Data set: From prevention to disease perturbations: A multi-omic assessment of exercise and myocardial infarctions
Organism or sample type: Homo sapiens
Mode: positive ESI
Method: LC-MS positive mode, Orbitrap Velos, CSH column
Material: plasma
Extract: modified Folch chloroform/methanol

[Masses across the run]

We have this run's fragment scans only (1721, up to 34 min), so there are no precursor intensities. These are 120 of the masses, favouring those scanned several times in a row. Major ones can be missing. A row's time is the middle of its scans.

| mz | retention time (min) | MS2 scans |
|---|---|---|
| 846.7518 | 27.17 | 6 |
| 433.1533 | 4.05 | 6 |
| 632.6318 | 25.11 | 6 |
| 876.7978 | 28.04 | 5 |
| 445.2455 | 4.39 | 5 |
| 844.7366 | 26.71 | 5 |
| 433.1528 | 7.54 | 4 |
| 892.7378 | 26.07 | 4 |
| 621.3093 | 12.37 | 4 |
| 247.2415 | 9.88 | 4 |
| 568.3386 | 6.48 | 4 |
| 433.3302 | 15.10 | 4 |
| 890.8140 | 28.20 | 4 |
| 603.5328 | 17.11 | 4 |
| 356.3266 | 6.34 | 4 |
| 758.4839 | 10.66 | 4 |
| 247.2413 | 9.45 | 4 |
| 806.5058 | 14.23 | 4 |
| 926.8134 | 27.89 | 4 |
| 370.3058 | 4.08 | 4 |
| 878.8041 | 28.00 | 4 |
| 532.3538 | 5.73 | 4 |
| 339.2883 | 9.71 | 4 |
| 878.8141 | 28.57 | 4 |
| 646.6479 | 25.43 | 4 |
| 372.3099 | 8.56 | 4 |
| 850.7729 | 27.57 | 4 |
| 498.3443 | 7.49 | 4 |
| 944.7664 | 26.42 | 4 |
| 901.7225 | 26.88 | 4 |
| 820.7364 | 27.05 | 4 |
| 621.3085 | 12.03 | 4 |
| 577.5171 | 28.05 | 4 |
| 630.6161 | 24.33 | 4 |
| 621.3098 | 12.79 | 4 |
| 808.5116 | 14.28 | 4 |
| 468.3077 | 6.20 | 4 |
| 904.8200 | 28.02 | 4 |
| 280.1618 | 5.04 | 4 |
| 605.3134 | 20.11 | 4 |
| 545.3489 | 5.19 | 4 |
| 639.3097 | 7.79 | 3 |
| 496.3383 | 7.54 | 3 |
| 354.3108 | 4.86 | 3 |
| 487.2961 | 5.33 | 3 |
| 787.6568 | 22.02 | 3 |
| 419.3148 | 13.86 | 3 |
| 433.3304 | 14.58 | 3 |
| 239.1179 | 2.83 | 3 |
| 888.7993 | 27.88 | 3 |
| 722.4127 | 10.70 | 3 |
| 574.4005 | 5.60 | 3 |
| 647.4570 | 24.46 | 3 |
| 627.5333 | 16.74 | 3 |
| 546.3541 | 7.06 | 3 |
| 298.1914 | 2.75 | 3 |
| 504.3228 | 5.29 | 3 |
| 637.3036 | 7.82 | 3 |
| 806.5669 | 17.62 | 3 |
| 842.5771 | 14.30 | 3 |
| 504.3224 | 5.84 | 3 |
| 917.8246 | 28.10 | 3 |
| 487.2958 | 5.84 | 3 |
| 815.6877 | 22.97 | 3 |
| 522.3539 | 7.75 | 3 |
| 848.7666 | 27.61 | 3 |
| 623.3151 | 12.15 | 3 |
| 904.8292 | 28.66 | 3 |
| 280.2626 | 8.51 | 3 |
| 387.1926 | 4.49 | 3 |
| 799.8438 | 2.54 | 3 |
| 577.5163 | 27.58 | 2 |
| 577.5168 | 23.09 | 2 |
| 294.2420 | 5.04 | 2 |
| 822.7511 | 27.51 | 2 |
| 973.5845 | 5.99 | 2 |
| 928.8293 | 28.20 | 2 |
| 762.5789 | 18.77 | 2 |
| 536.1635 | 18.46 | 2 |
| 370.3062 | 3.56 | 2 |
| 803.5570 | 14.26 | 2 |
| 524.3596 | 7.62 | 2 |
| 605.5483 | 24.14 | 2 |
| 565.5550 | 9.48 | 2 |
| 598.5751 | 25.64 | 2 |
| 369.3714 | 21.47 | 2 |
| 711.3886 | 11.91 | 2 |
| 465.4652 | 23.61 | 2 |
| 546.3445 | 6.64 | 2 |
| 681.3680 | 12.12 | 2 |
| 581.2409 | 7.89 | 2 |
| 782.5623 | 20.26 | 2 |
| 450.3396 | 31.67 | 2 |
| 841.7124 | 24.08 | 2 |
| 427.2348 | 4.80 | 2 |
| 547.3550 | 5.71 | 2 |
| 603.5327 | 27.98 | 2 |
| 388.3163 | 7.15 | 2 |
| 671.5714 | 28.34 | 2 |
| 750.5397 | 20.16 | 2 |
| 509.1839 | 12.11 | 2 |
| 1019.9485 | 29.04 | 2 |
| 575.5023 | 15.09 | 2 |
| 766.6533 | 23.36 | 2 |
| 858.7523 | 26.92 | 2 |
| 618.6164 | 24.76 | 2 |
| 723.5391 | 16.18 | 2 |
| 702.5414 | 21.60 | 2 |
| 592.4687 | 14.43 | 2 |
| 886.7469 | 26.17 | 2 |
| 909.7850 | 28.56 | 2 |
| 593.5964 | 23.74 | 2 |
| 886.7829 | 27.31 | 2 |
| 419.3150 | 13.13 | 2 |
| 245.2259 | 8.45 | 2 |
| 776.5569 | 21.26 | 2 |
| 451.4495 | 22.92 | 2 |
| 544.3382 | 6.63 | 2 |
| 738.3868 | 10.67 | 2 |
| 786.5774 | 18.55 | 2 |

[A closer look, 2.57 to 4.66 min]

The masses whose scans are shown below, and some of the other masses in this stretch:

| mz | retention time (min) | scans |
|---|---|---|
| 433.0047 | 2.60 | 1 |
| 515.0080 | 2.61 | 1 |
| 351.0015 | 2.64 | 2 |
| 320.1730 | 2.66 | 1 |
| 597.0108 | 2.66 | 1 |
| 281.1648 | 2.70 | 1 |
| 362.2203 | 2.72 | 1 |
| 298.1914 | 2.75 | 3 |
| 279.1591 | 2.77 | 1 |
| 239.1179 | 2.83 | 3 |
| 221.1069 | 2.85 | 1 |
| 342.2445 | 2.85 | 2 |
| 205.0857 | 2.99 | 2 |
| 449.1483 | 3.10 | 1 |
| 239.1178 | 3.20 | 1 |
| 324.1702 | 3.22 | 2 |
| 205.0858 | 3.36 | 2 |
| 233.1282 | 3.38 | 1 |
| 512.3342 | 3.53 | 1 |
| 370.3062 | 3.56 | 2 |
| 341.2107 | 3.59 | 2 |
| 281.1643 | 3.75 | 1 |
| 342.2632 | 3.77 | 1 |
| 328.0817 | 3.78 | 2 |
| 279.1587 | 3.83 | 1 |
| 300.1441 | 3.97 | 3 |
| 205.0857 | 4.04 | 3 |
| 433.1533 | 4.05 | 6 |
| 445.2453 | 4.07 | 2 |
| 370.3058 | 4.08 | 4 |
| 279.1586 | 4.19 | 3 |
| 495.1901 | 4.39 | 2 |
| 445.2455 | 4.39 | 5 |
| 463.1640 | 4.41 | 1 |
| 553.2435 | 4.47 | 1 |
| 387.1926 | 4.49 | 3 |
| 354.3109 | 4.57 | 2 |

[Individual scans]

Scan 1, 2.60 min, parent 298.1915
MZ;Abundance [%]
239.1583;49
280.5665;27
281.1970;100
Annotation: Ion formula C18H24N3O+; adduct and structure open. This scan alone may not settle the call. Some main peaks are unassigned, so the spectrum may be mixed.

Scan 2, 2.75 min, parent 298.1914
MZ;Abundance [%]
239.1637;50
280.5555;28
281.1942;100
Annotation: Tentative composition C18H24N3O+. This scan alone may not settle the call. Some main peaks are unassigned, so the spectrum may be mixed.

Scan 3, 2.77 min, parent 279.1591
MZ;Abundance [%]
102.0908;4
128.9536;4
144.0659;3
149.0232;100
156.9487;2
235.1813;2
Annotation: Tentative composition C16H23O4+. This scan alone may not settle the call.
Candidates for C16H22O4 [M+H]+, with the chance of each: Dibutyl phthalate, CCCCOC(=O)c1ccccc1C(=O)OCCCC (0.22); Octyl hydrogen phthalate, CCCCCCCCOC(=O)c1ccccc1C(=O)O (0.04); Diisobutyl phthalate, CC(C)COC(=O)c1ccccc1C(=O)OCC(C)C (0.03); not listed (0.71)

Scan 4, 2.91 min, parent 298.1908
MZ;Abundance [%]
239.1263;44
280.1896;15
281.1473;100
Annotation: Ion formula C18H24N3O+; adduct and structure open. This scan alone may not settle the call. Some main peaks are unassigned, so the spectrum may be mixed.

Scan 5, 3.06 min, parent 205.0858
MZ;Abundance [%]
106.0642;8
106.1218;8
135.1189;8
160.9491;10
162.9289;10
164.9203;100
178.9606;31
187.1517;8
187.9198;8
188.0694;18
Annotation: Reads as inorganic or metal-containing ion.

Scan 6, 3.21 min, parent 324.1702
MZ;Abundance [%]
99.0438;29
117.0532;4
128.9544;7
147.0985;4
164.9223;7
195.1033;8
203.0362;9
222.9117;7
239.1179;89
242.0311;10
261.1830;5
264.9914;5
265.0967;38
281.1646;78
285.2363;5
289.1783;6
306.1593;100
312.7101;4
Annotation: Assigned ions: 306.1593 C19H20N3O+, 239.1179 C15H15N2O+. Level 4: C19H21N3O2 | [M+H]+.

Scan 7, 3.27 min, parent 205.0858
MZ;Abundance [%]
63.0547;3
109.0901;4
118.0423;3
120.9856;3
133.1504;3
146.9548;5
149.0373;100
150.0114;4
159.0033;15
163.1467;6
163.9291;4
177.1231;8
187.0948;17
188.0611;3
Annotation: Tentative composition C12H13O3+. This scan alone may not settle the call.

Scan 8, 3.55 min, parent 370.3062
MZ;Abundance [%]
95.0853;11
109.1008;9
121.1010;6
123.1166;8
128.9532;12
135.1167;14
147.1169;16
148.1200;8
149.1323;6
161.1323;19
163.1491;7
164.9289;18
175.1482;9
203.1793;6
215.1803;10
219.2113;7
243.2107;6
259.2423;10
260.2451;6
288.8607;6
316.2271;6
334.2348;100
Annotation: Small ions: 161.1323 C12H17+, 147.1169 C11H15+, 135.1167 C10H15+, 109.1008 C8H13+, 95.0853 C7H11+. No formula scored well. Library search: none.

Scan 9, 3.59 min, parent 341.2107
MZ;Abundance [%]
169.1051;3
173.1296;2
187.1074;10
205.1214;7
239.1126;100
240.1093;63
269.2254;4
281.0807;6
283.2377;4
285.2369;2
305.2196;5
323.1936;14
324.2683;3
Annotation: Tentative composition C22H29O3+. Some main peaks are unassigned, so the spectrum may be mixed.

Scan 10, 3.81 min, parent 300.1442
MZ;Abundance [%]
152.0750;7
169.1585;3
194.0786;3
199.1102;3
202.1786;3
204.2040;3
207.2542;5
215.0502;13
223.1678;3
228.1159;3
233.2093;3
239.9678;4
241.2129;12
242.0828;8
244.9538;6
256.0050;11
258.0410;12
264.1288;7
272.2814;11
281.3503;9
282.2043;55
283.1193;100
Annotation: Losses from the precursor: NH3 to 283.1193. Tentative composition C15H18N5O2+.

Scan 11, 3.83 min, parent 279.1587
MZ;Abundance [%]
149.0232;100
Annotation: Ion C16H23O4+, likely [M+H]+ of C16H22O4; structure open.

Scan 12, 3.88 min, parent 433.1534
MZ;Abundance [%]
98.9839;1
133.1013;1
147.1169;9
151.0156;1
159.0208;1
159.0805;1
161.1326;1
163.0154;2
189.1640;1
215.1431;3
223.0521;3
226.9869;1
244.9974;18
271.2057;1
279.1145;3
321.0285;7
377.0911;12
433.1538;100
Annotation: Losses from the precursor: C4H8 to 377.0911. Small ions: 161.1326 C12H17+, 147.1169 C11H15+. No formula scored well. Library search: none.

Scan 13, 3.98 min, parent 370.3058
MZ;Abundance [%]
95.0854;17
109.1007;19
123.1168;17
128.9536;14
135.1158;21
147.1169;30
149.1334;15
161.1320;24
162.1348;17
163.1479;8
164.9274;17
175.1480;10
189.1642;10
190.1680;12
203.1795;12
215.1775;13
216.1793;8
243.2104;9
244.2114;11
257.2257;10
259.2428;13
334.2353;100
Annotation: Small ions: 161.1320 C12H17+, 147.1169 C11H15+, 123.1168 C9H15+, 109.1007 C8H13+, 95.0854 C7H11+. No formula scored well. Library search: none.

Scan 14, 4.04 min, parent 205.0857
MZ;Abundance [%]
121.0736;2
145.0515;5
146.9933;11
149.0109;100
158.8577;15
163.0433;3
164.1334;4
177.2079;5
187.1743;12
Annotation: Tentative composition C12H13O3+. This scan alone may not settle the call. Some main peaks are unassigned, so the spectrum may be mixed.

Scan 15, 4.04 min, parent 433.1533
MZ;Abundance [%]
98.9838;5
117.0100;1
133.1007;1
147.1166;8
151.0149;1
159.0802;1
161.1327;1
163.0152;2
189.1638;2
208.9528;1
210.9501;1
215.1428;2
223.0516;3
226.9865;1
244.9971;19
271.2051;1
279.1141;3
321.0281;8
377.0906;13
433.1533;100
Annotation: Losses from the precursor: C4H8 to 377.0906. Small ions: 147.1166 C11H15+. Tentative formulas, best first: C24H27NaO4P+ 0.14. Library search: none.

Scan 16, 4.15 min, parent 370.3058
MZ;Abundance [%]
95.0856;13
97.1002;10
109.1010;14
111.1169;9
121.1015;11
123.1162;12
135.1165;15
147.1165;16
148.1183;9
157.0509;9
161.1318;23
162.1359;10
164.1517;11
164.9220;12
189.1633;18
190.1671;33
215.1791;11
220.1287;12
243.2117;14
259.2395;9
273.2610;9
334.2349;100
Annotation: Small ions: 161.1318 C12H17+, 147.1165 C11H15+, 135.1165 C10H15+, 109.1010 C8H13+, 95.0856 C7H11+. No formula scored well. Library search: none.

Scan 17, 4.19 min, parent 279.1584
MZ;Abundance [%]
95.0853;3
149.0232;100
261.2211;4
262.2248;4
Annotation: Ion C16H23O4+, likely [M+H]+ of C16H22O4; structure open.

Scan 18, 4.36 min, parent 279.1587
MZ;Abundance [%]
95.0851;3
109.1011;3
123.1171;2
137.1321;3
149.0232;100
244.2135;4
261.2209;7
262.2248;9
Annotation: Ion C16H23O4+, likely [M+H]+ of C16H22O4; structure open.

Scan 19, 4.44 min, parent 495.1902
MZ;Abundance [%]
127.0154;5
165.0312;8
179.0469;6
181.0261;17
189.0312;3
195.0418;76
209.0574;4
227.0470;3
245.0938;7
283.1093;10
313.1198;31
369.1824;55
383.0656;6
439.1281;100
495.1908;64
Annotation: Losses from the precursor: C4H8 to 439.1281. Tentative formulas, best first: C21H37O9P2+ 0.72. The first would be C21H36O9P2 as [M+H]+. If C21H37O9P2+: assigned ions: 439.1281 C17H29O9P2+, 369.1824 C19H30O5P+, 195.0418 C6H12O5P+. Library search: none.

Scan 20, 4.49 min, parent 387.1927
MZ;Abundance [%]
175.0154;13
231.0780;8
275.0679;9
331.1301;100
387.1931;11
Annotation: Losses from the precursor: C4H8 to 331.1301. Tentative formulas, best first: C19H32O6P+ 0.33. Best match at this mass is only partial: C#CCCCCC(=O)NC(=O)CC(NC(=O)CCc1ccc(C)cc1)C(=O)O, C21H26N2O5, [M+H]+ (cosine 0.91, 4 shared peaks).

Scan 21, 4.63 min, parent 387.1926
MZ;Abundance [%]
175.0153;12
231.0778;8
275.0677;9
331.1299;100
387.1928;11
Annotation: Losses from the precursor: C4H8 to 331.1299. Tentative formulas, best first: C19H32O6P+ 0.37. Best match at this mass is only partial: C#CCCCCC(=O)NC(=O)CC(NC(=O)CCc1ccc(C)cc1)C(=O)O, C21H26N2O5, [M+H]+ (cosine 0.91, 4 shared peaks).

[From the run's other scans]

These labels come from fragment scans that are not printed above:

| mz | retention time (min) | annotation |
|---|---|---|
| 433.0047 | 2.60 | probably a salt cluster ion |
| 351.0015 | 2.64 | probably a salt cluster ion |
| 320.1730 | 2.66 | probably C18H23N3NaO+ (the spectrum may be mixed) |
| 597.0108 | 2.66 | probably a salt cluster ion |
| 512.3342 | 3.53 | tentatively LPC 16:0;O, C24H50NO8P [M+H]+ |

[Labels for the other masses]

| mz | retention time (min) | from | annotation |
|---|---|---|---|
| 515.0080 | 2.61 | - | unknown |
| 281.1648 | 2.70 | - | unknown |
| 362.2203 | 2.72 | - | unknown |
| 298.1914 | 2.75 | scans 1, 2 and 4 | probably C18H24N3O+ (the spectrum may be mixed) |
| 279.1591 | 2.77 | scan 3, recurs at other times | tentatively C16H23O4+ (perhaps background, or a peak's tail) |
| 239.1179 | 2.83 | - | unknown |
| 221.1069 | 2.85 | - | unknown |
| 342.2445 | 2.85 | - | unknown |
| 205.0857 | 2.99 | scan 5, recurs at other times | probably an inorganic or metal-containing ion (perhaps background, or a peak's tail) |
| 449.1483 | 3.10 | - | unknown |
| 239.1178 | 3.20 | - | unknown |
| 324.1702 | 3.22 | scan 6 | probably C19H21N3O2 [M+H]+ |
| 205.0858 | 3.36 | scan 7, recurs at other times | tentatively C12H13O3+ (perhaps background, or a peak's tail) |
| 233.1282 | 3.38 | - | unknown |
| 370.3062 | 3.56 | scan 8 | unknown |
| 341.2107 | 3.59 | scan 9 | tentatively C22H29O3+ (the spectrum may be mixed) |
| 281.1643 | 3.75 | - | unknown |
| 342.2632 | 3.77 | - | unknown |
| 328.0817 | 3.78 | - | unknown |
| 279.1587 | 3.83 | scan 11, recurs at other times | probably C16H22O4 [M+H]+ (perhaps background, or a peak's tail) |
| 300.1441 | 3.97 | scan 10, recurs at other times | tentatively C15H18N5O2+ (perhaps background, or a peak's tail) |
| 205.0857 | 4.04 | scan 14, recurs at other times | tentatively C12H13O3+ (the spectrum may be mixed) (perhaps background, or a peak's tail) |
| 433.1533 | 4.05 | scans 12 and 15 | unknown |
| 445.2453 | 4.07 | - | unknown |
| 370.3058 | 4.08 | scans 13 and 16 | unknown |
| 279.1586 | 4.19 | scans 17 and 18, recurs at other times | probably C16H22O4 [M+H]+ (perhaps background, or a peak's tail) |
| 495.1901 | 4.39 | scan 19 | unknown |
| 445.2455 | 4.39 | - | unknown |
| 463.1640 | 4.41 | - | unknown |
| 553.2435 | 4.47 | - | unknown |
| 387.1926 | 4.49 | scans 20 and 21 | unknown |
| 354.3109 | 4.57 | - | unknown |